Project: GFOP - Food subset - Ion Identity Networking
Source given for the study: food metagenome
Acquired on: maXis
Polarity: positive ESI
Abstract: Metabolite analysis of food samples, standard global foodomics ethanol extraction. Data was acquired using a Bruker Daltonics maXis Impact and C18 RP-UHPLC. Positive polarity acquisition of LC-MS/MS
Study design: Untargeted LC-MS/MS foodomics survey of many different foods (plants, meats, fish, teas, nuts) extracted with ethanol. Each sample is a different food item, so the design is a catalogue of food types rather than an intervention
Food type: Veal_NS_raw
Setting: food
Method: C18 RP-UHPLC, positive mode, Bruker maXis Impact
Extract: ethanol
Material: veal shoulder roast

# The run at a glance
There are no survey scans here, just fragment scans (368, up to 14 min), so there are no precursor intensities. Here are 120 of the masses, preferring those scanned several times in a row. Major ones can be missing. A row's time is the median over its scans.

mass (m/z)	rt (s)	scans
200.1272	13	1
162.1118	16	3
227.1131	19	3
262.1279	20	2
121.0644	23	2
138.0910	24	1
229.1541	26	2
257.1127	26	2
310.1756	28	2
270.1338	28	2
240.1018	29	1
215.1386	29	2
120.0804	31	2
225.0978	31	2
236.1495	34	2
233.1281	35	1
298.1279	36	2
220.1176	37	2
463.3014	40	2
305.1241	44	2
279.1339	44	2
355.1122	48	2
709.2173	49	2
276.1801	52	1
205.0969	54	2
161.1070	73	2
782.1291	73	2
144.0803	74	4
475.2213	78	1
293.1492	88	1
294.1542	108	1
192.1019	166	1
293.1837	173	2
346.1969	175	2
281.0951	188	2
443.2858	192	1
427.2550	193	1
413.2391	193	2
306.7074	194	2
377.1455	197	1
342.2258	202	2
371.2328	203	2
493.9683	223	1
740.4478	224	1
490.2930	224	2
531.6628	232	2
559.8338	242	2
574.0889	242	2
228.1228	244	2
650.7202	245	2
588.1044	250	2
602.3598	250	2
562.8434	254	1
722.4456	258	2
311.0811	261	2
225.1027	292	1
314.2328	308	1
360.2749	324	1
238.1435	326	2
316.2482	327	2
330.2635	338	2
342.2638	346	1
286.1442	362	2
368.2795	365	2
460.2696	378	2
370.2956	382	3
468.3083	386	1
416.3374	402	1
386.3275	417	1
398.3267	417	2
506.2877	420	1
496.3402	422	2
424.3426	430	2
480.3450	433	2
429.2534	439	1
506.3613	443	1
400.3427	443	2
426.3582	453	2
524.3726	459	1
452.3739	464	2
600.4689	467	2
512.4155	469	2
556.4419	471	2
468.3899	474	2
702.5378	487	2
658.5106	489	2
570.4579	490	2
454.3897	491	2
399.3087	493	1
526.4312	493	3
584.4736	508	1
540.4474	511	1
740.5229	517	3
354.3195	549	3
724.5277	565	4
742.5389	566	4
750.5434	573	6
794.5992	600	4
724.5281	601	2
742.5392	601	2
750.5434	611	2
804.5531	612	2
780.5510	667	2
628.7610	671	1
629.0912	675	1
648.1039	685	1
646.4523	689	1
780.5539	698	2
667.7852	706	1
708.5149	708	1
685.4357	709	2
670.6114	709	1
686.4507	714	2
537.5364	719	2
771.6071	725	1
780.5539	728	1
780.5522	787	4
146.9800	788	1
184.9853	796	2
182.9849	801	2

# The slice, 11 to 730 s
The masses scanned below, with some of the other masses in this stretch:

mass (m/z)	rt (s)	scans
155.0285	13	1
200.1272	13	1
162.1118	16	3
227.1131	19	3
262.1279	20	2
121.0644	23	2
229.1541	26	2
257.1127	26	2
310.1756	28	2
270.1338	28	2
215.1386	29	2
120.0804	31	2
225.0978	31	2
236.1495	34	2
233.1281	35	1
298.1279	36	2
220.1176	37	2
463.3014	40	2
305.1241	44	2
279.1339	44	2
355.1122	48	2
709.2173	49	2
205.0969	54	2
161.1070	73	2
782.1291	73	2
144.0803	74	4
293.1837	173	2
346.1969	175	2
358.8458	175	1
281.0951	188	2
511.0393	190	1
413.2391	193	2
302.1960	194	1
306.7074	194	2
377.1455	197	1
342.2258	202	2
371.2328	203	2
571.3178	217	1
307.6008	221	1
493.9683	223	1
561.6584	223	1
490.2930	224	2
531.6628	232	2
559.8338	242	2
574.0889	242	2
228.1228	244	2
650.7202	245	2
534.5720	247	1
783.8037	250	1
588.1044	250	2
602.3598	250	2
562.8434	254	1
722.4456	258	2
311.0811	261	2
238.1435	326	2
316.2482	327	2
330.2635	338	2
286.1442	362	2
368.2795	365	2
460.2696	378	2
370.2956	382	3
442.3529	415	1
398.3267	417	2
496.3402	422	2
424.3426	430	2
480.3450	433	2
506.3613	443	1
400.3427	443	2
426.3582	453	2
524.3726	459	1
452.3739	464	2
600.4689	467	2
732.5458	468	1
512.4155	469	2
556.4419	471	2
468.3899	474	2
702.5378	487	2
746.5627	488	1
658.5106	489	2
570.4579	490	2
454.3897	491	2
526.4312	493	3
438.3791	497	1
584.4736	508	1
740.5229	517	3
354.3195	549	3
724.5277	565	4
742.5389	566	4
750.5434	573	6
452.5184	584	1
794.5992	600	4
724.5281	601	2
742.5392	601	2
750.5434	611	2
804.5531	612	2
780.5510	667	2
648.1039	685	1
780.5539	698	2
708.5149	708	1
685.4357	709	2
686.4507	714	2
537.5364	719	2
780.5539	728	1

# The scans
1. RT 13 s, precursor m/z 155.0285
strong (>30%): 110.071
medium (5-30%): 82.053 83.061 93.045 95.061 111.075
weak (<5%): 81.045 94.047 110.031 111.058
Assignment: Low-mass fragments fit 95.061 C5H7N2+, 83.061 C4H7N2+.

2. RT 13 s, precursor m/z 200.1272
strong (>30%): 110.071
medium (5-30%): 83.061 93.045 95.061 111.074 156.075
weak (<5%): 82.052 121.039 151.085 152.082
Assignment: No confident match or formula.

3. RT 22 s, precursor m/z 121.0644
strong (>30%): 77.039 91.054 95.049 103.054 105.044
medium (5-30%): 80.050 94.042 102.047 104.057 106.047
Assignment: Composition C8H9O+; not identified further.
Peak formulas, by exact mass:
77.039 C6H5+ loss of C2H4O
91.054 C7H7+ loss of CH2O
94.042 C6H6O+•
95.049 C6H7O+ loss of C2H2
103.054 C8H7+ loss of H2O

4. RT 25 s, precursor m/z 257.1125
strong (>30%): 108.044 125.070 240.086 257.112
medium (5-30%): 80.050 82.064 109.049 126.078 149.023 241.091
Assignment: Tentatively 1-(beta-Ribofuranosyl)-1,4-dihydronicotinamide, NC(=O)C1=CN(C2OC(CO)C(O)C2O)C=CC1 (C11H16N2O5, [M+H]+).
Peak formulas, by exact mass:
80.050 C5H6N+
82.064 C5H8N+
108.044 C6H6NO+
125.070 C6H9N2O+
149.023 C8H5O3+
240.086 C11H14NO5+ loss of NH3
257.112 C11H17N2O5+ precursor
Structure candidates for C11H16N2O5 [M+H]+, most likely first:
1-(beta-Ribofuranosyl)-1,4-dihydronicotinamide, NC(=O)C1=CN(C2OC(CO)C(O)C2O)C=CC1 (0.50)
O=C(NC1OC(CO)C(O)C1O)C1=CN=CCC1 (0.04)
other (0.46)

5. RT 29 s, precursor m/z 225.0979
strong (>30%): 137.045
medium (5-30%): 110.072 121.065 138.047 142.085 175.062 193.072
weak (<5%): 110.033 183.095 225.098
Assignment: Likely formula C9H12N4O3 ([M+H]+, ion C9H13N4O3+).
Peak formulas, by exact mass:
110.072 C5H8N3+
137.045 C5H5N4O+ loss of C4H8O2
175.062 C8H7N4O+
193.072 C8H9N4O2+ loss of CH4O
225.098 C9H13N4O3+ precursor

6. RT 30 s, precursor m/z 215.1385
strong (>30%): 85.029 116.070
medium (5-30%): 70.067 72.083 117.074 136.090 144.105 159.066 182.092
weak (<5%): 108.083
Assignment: Likely formula C10H18N2O3 ([M+H]+, ion C10H19N2O3+). A better scan would help confirm this.
Peak formulas, by exact mass:
85.029 C4H5O2+
116.070 C5H10NO2+ loss of C5H9NO

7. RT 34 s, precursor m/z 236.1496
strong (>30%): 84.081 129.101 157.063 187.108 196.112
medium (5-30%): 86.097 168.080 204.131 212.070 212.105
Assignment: Low-mass fragments fit 86.097 C5H12N+, 84.081 C5H10N+. Commonly read as 86.097 (leucine or isoleucine immonium), 84.081 (lysine or pipecolate immonium), though other structures fit.

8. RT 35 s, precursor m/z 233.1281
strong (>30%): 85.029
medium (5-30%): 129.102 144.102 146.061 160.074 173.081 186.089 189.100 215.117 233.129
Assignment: Ion formula probably C13H17N2O2+.
Peak formulas, by exact mass:
85.029 C4H5O2+
129.102 C6H13N2O+
144.102 C7H14NO2+ loss of C6H3N
146.061 C9H8NO+ loss of C4H9NO
215.117 C13H15N2O+ loss of H2O
233.129 C13H17N2O2+ precursor

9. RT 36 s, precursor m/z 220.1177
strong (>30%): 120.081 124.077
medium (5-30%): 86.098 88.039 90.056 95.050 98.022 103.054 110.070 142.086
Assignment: Likely pantothenic acid, CC(C)(CO)C(O)C(=O)NCCC(=O)O (C9H17NO5, [M+H]+).
Peak formulas, by exact mass:
88.039 C3H6NO2+
103.054 C8H7+
120.081 C8H10N+
124.077 C7H10NO+
142.086 C7H12NO2+ loss of C2H6O3
Structure candidates for C9H17NO5 [M+H]+, most likely first:
pantothenic acid, CC(C)(CO)C(O)C(=O)NCCC(=O)O (0.86)
other (0.14)

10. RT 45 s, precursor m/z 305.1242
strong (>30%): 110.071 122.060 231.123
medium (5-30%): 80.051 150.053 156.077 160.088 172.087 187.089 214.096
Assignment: Likely formula C14H16N4O4 ([M+H]+, ion C14H17N4O4+).
Peak formulas, by exact mass:
110.071 C5H8N3+
122.060 C7H8NO+
156.077 C6H10N3O2+
160.088 C11H12O+•
172.087 C10H10N3+
214.096 C12H12N3O+ loss of C2H5NO3
231.123 C12H15N4O+ loss of C2H2O3
Structure candidates for C14H16N4O4 [M+H]+, most likely first:
O=Cc1cccn1CCC(=O)NC(Cc1cnc[nH]1)C(=O)O (in silico) (0.14)
CC(=O)c1cccn1CC(=O)NC(Cc1cnc[nH]1)C(=O)O (in silico) (0.03)
other (0.83)

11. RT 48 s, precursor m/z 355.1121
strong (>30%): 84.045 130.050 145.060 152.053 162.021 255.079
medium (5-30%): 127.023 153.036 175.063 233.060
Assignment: Low-mass fragments fit 145.060 C5H9N2O3+, 130.050 C5H8NO3+, 84.045 C4H6NO+. Commonly read as 84.045 (glutamate or glutamine fragment), though other structures fit.

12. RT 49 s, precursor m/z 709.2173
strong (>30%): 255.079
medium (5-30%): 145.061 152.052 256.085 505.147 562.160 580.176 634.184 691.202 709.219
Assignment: Precursor loses C2H5NO2 to 634.184, C5H7NO3 to 580.176.

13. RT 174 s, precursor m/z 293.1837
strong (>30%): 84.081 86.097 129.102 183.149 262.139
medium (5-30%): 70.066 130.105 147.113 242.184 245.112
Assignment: Low-mass fragments fit 86.097 C5H12N+, 84.081 C5H10N+, 70.066 C4H8N+. Commonly read as 86.097 (leucine or isoleucine immonium), 84.081 (lysine or pipecolate immonium), 70.066 (proline immonium), though other structures fit.

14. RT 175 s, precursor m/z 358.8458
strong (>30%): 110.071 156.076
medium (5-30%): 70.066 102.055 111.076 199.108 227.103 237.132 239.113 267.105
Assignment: Low-mass fragments fit 102.055 C4H8NO2+, 70.066 C4H8N+.

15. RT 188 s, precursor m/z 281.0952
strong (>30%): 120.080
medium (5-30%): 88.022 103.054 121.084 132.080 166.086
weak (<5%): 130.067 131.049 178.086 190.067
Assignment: Likely 3-phenyl-2-(1,3-thiazolidine-4-carbonylamino)propanoic acid, O=C(O)C(Cc1ccccc1)NC(=O)C1CSCN1 or a close isomer (C13H16N2O3S, [M+H]+).
Peak formulas, by exact mass:
88.022 C3H6NS+
103.054 C8H7+
120.080 C8H10N+
131.049 C9H7O+
132.080 C9H10N+
166.086 C9H12NO2+

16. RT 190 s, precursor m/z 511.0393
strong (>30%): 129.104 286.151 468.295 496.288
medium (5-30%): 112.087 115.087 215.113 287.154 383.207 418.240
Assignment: Low-mass fragments fit 115.087 C5H11N2O+.

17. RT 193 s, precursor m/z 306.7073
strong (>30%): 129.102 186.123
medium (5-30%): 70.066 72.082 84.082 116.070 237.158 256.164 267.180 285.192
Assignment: Low-mass fragments fit 70.066 C4H8N+.

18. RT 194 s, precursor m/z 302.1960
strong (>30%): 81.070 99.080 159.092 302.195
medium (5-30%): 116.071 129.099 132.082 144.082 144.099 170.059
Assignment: Ion formula probably C15H28NO5+. The call may need more than this one scan.

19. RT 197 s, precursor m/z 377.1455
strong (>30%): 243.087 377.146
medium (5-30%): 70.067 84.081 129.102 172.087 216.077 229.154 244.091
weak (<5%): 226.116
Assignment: Tentatively Riboflavin, Cc1cc2nc3c(=O)[nH]c(=O)nc-3n(CC(O)C(O)C(O)CO)c2cc1C (C17H20N4O6, [M+H]+).
Peak formulas, by exact mass:
84.081 C5H10N+
129.102 C6H13N2O+
172.087 C10H10N3+
216.077 C11H10N3O2+
377.146 C17H21N4O6+ precursor
Structure candidates for C17H20N4O6 [M+H]+, most likely first:
Riboflavin, Cc1cc2nc3c(=O)[nH]c(=O)nc-3n(CC(O)C(O)C(O)CO)c2cc1C (0.69)
Cc1cc2nc3[nH]c(=O)n(CC(O)C(O)C(O)CO)c(=O)c3nc2cc1C (0.10)
Cc1cc2nc(-c3nnco3)c(=O)n(CC(O)C(O)C(O)CO)c2cc1C (0.07)
Cc1cccc2c1nc1c(=O)n(C)c(=O)nc-1n2CC(O)C(O)C(O)CO (0.04)
other (0.10)

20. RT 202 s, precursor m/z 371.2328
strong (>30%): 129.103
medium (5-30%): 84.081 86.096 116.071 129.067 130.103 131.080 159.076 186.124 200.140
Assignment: Ranked ion formulas (unconfirmed): C22H31N2O3+ 0.66. Top candidate: [M+H]+ of C22H30N2O3. If C22H31N2O3+: peaks explained: 159.076 C6H11N2O3+, 131.080 C5H11N2O2+, 129.103 C6H13N2O+, 116.071 C5H10NO2+, 86.096 C5H12N+, 84.081 C5H10N+.

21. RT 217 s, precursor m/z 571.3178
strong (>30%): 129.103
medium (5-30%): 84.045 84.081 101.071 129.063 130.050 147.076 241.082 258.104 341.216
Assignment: Low-mass fragments fit 147.076 C5H11N2O3+, 130.050 C5H8NO3+, 129.103 C6H13N2O+, 101.071 C4H9N2O+, 84.081 C5H10N+, 84.045 C4H6NO+. Commonly read as 84.081 (lysine or pipecolate immonium), 84.045 (glutamate or glutamine fragment), though other structures fit.

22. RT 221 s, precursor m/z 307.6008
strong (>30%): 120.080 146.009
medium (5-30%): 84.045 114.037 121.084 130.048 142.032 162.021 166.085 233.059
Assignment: Low-mass fragments fit 84.045 C4H6NO+.

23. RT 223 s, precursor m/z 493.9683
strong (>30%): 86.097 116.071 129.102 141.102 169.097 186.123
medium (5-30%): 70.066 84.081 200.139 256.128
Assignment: Low-mass fragments fit 116.071 C5H10NO2+, 86.097 C5H12N+, 84.081 C5H10N+, 70.066 C4H8N+. Commonly read as 86.097 (leucine or isoleucine immonium), 84.081 (lysine or pipecolate immonium), 70.066 (proline immonium), though other structures fit.

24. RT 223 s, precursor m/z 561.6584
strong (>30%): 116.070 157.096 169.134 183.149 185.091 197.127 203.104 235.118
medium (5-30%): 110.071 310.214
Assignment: Low-mass fragments fit 169.134 C9H17N2O+, 116.070 C5H10NO2+.

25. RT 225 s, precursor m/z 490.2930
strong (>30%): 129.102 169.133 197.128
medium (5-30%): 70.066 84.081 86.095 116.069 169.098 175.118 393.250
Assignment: Low-mass fragments fit 86.095 C5H12N+, 84.081 C5H10N+. Commonly read as 86.095 (leucine or isoleucine immonium), 84.081 (lysine or pipecolate immonium), though other structures fit.

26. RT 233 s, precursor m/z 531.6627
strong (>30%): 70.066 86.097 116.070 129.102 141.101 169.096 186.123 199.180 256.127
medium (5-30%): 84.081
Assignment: Low-mass fragments fit 116.070 C5H10NO2+, 86.097 C5H12N+, 84.081 C5H10N+. Commonly read as 86.097 (leucine or isoleucine immonium), 84.081 (lysine or pipecolate immonium), though other structures fit.

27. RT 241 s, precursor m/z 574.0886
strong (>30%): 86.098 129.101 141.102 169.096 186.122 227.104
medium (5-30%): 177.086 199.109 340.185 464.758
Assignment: Not annotated.

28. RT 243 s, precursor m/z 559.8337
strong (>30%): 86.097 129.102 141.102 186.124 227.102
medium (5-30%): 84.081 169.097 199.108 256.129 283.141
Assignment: Low-mass fragments fit 86.097 C5H12N+, 84.081 C5H10N+. Commonly read as 86.097 (leucine or isoleucine immonium), though other structures fit.

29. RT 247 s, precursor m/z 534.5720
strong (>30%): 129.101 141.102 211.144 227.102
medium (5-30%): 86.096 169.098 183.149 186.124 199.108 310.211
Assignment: Low-mass fragments fit 86.096 C5H12N+. Commonly read as 86.096 (leucine or isoleucine immonium), though other structures fit.

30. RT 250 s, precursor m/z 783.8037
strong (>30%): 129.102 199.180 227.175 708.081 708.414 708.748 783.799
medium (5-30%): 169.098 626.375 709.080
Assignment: No confident match or formula.

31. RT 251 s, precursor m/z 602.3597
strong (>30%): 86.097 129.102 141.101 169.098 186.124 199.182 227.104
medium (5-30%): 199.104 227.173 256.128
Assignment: Low-mass fragments fit 86.097 C5H12N+. Commonly read as 86.097 (leucine or isoleucine immonium), though other structures fit.

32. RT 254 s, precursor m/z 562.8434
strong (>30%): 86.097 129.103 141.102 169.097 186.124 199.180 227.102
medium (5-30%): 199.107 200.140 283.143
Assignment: Low-mass fragments fit 129.103 C6H13N2O+, 86.097 C5H12N+. Commonly read as 86.097 (leucine or isoleucine immonium), though other structures fit.

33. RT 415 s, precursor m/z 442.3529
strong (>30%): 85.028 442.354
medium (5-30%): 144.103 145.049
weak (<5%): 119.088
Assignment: Likely formula C25H47NO5 ([M+H]+, ion C25H48NO5+).
Peak formulas, by exact mass:
85.028 C4H5O2+
144.103 C7H14NO2+
145.049 C6H9O4+
442.354 C25H48NO5+ precursor

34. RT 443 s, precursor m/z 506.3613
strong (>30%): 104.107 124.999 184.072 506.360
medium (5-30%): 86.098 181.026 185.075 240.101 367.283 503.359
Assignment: Tentatively the lipid LPC O-18:2 (C26H52NO6P, [M+H]+).
Peak formulas, by exact mass:
104.107 C5H14NO+
124.999 C2H6O4P+
181.026 C5H10O5P+
184.072 C5H15NO4P+

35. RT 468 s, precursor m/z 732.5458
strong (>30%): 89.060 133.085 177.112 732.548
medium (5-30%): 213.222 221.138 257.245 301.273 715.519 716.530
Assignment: [M+NH4]+ of C36H74O13; a weak lead is CCCCCCCCCCCCOCCOCCOCCOCCOCCOCCOCCOCCOCCOCCOCCOCCO or something close to it.
Peak formulas, by exact mass:
89.060 C4H9O2+
133.085 C6H13O3+
177.112 C8H17O4+
213.222 C14H29O+
221.138 C10H21O5+
301.273 C18H37O3+
715.519 C36H75O13+ loss of NH3
732.548 C36H78NO13+ precursor
Structure candidates for C36H74O13 [M+NH4]+, most likely first:
CCCCCCCCCCCCOCCOCCOCCOCCOCCOCCOCCOCCOCCOCCOCCOCCO (0.42)
other (0.58)

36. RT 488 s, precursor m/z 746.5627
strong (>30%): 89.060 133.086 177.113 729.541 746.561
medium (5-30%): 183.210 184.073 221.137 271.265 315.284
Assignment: Ion formula probably C37H80NO13+.
Peak formulas, by exact mass:
89.060 C4H9O2+
133.086 C6H13O3+
177.113 C8H17O4+
183.210 C13H27+
221.137 C10H21O5+
271.265 C17H35O2+
746.561 C37H80NO13+ precursor
Structure candidates for C37H76O13 [M+NH4]+, most likely first:
CCCCCCCCCCCCCOCCOCCOCCOCCOCCOCCOCCOCCOCCOCCOCCOCCO (0.28)
CC(C)CCCCCCCCCCOCCOCCOCCOCCOCCOCCOCCOCCOCCOCCOCCOCCO (0.04)
CCCCCCC(CCCCC)COCCOCCOCCOCCOCCOCCOCCOCCOCCOCCOCCOCCO (0.03)
other (0.65)

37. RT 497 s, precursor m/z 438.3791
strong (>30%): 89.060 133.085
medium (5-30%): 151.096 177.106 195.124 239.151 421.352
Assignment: Likely formula C23H48O6 ([M+NH4]+, ion C23H52NO6+).
Peak formulas, by exact mass:
151.096 C6H15O4+
195.124 C8H19O5+
421.352 C23H49O6+ loss of NH3
Structure candidates for C23H48O6 [M+NH4]+, most likely first:
2-[2-[2-[2-(2-tridecoxyethoxy)ethoxy]ethoxy]ethoxy]ethanol, CCCCCCCCCCCCCOCCOCCOCCOCCOCCO (0.13)
CCCCCCCCCCCC(C)OCCOCCOCCOCCOCCO (in silico) (0.08)
CCCCCCCC(CCCCC)OCCOCCOCCOCCOCCO (0.03)
other (0.76)

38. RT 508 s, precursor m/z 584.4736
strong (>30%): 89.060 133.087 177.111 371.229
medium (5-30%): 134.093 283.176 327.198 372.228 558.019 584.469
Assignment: [M+NH4]+ of C30H62O9; a weak lead is CCCCCCCCCCCCCCOCCOCCOCCOCCOCCOCCOCCOCCO or something close to it. Likely class: Organooxygen compounds.
Peak formulas, by exact mass:
89.060 C4H9O2+
133.087 C6H13O3+
177.111 C8H17O4+
283.176 C12H27O7+
371.229 C16H35O9+
584.469 C30H66NO9+ precursor

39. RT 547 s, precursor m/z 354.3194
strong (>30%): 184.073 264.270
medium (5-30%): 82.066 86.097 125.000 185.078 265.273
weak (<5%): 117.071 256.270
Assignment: Low-mass fragments fit 86.097 C5H12N+, 82.066 C5H8N+.

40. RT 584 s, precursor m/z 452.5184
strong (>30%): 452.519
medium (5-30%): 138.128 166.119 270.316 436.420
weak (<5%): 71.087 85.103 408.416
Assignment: Composition C31H66N+; not identified further.

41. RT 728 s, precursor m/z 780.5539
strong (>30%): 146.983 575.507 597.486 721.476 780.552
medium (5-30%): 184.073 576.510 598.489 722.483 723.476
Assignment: Likely formula C42H80NO8P ([M+Na]+, ion C42H80NNaO8P+).
Peak formulas, by exact mass:
146.983 C2H5NaO4P+
721.476 C39H71NaO8P+ loss of C3H9N
722.483 C39H72NaO8P+•
780.552 C42H80NNaO8P+ precursor

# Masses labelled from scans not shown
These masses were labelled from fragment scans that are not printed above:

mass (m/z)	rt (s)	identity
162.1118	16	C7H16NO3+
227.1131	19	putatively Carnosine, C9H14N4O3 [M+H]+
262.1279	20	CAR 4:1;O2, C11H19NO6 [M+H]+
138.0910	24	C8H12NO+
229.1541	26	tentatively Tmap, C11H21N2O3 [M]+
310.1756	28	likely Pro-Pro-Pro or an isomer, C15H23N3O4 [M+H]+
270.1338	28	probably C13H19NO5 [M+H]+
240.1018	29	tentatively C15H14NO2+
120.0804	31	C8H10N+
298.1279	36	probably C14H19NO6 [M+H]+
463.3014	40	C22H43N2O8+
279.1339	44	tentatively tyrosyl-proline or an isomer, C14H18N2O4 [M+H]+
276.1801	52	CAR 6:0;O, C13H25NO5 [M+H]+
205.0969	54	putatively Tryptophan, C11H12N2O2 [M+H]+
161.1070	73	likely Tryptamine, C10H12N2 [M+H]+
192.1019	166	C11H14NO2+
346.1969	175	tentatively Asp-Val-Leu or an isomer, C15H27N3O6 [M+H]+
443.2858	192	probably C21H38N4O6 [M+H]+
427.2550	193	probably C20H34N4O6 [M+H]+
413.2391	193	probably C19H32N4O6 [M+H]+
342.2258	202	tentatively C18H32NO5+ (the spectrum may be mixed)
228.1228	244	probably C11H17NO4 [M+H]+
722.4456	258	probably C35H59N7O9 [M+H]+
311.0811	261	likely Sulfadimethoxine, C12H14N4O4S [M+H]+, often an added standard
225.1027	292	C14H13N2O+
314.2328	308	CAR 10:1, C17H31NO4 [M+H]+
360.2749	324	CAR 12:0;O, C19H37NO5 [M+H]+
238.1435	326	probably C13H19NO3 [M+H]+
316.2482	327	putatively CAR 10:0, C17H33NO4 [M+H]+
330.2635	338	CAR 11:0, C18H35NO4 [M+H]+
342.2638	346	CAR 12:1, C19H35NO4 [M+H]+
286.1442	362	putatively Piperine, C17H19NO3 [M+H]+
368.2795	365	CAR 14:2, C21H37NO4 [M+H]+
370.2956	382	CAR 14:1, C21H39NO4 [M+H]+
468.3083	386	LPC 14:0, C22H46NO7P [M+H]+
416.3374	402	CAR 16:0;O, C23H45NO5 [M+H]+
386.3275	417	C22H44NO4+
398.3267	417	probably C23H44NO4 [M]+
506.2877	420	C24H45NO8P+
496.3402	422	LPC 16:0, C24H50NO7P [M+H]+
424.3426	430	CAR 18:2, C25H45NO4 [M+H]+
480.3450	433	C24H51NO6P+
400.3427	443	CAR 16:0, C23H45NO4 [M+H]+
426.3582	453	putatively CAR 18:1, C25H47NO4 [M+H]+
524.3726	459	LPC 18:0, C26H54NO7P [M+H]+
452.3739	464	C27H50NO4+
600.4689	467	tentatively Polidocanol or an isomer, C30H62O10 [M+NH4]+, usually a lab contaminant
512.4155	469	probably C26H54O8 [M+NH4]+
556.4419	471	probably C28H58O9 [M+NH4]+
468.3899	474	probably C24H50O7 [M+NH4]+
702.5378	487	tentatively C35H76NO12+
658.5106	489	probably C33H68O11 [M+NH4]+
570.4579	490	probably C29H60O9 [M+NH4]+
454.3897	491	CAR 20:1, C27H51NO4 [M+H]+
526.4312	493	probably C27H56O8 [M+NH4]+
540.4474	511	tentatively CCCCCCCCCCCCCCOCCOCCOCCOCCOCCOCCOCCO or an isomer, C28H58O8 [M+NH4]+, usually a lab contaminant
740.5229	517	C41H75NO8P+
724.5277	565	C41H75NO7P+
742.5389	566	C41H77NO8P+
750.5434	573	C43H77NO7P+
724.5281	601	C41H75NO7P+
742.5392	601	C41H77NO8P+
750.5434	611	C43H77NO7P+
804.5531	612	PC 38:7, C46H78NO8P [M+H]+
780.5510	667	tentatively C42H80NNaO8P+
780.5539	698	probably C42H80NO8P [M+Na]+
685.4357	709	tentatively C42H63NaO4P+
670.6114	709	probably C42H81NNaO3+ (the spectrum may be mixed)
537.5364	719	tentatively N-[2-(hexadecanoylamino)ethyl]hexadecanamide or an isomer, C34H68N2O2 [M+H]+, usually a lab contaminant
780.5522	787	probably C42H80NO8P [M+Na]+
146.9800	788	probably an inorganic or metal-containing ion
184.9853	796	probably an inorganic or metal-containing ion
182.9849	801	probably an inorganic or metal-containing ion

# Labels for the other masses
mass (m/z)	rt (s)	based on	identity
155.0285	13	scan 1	unknown
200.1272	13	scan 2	unknown
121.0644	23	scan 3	C8H9O+
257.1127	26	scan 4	tentatively 1-(beta-Ribofuranosyl)-1,4-dihydronicotinamide, C11H16N2O5 [M+H]+
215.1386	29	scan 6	probably C10H18N2O3 [M+H]+
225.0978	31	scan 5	probably C9H12N4O3 [M+H]+
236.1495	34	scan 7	unknown
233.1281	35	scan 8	tentatively C13H17N2O2+
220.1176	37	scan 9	likely pantothenic acid, C9H17NO5 [M+H]+
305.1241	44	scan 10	probably C14H16N4O4 [M+H]+
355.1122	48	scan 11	unknown
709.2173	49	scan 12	unknown
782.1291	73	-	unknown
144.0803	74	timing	probably [M+H-NH3]+ of the molecule that gives 161.1070 (likely Tryptamine)
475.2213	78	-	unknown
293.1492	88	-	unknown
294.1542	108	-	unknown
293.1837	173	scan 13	unknown
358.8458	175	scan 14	unknown
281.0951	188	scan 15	likely 3-phenyl-2-(1,3-thiazolidine-4-carbonylamino)propanoic acid or an isomer, C13H16N2O3S [M+H]+
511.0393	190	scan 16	unknown
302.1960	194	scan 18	tentatively C15H28NO5+
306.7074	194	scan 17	unknown
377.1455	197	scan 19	tentatively Riboflavin, C17H20N4O6 [M+H]+
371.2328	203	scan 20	unknown
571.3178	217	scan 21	unknown
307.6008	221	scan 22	unknown
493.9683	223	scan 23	unknown
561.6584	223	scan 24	unknown
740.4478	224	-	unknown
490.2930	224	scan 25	unknown
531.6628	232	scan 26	unknown
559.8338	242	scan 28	unknown
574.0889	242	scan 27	unknown
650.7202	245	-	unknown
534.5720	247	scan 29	unknown
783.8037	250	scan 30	unknown
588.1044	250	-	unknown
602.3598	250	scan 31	unknown
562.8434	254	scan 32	unknown
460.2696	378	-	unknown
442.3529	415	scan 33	probably C25H47NO5 [M+H]+
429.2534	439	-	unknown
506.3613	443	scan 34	tentatively LPC O-18:2, C26H52NO6P [M+H]+
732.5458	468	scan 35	tentatively CCCCCCCCCCCCOCCOCCOCCOCCOCCOCCOCCOCCOCCOCCOCCOCCO or an isomer, C36H74O13 [M+NH4]+, usually a lab contaminant
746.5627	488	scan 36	tentatively C37H80NO13+
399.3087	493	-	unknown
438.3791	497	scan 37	probably C23H48O6 [M+NH4]+
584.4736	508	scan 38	tentatively CCCCCCCCCCCCCCOCCOCCOCCOCCOCCOCCOCCOCCO or an isomer, C30H62O9 [M+NH4]+, usually a lab contaminant
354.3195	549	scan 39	unknown
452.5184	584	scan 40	probably C31H66N+
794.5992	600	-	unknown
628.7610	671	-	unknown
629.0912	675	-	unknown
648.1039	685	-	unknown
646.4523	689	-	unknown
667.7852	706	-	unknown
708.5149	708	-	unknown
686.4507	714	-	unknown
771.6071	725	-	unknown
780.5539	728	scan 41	probably C42H80NO8P [M+Na]+

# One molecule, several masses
- At 73 s, 2 masses probably come from one molecule, likely Tryptamine (C10H12N2): 161.1070 [M+H]+ and 144.0803 [M+H-NH3]+.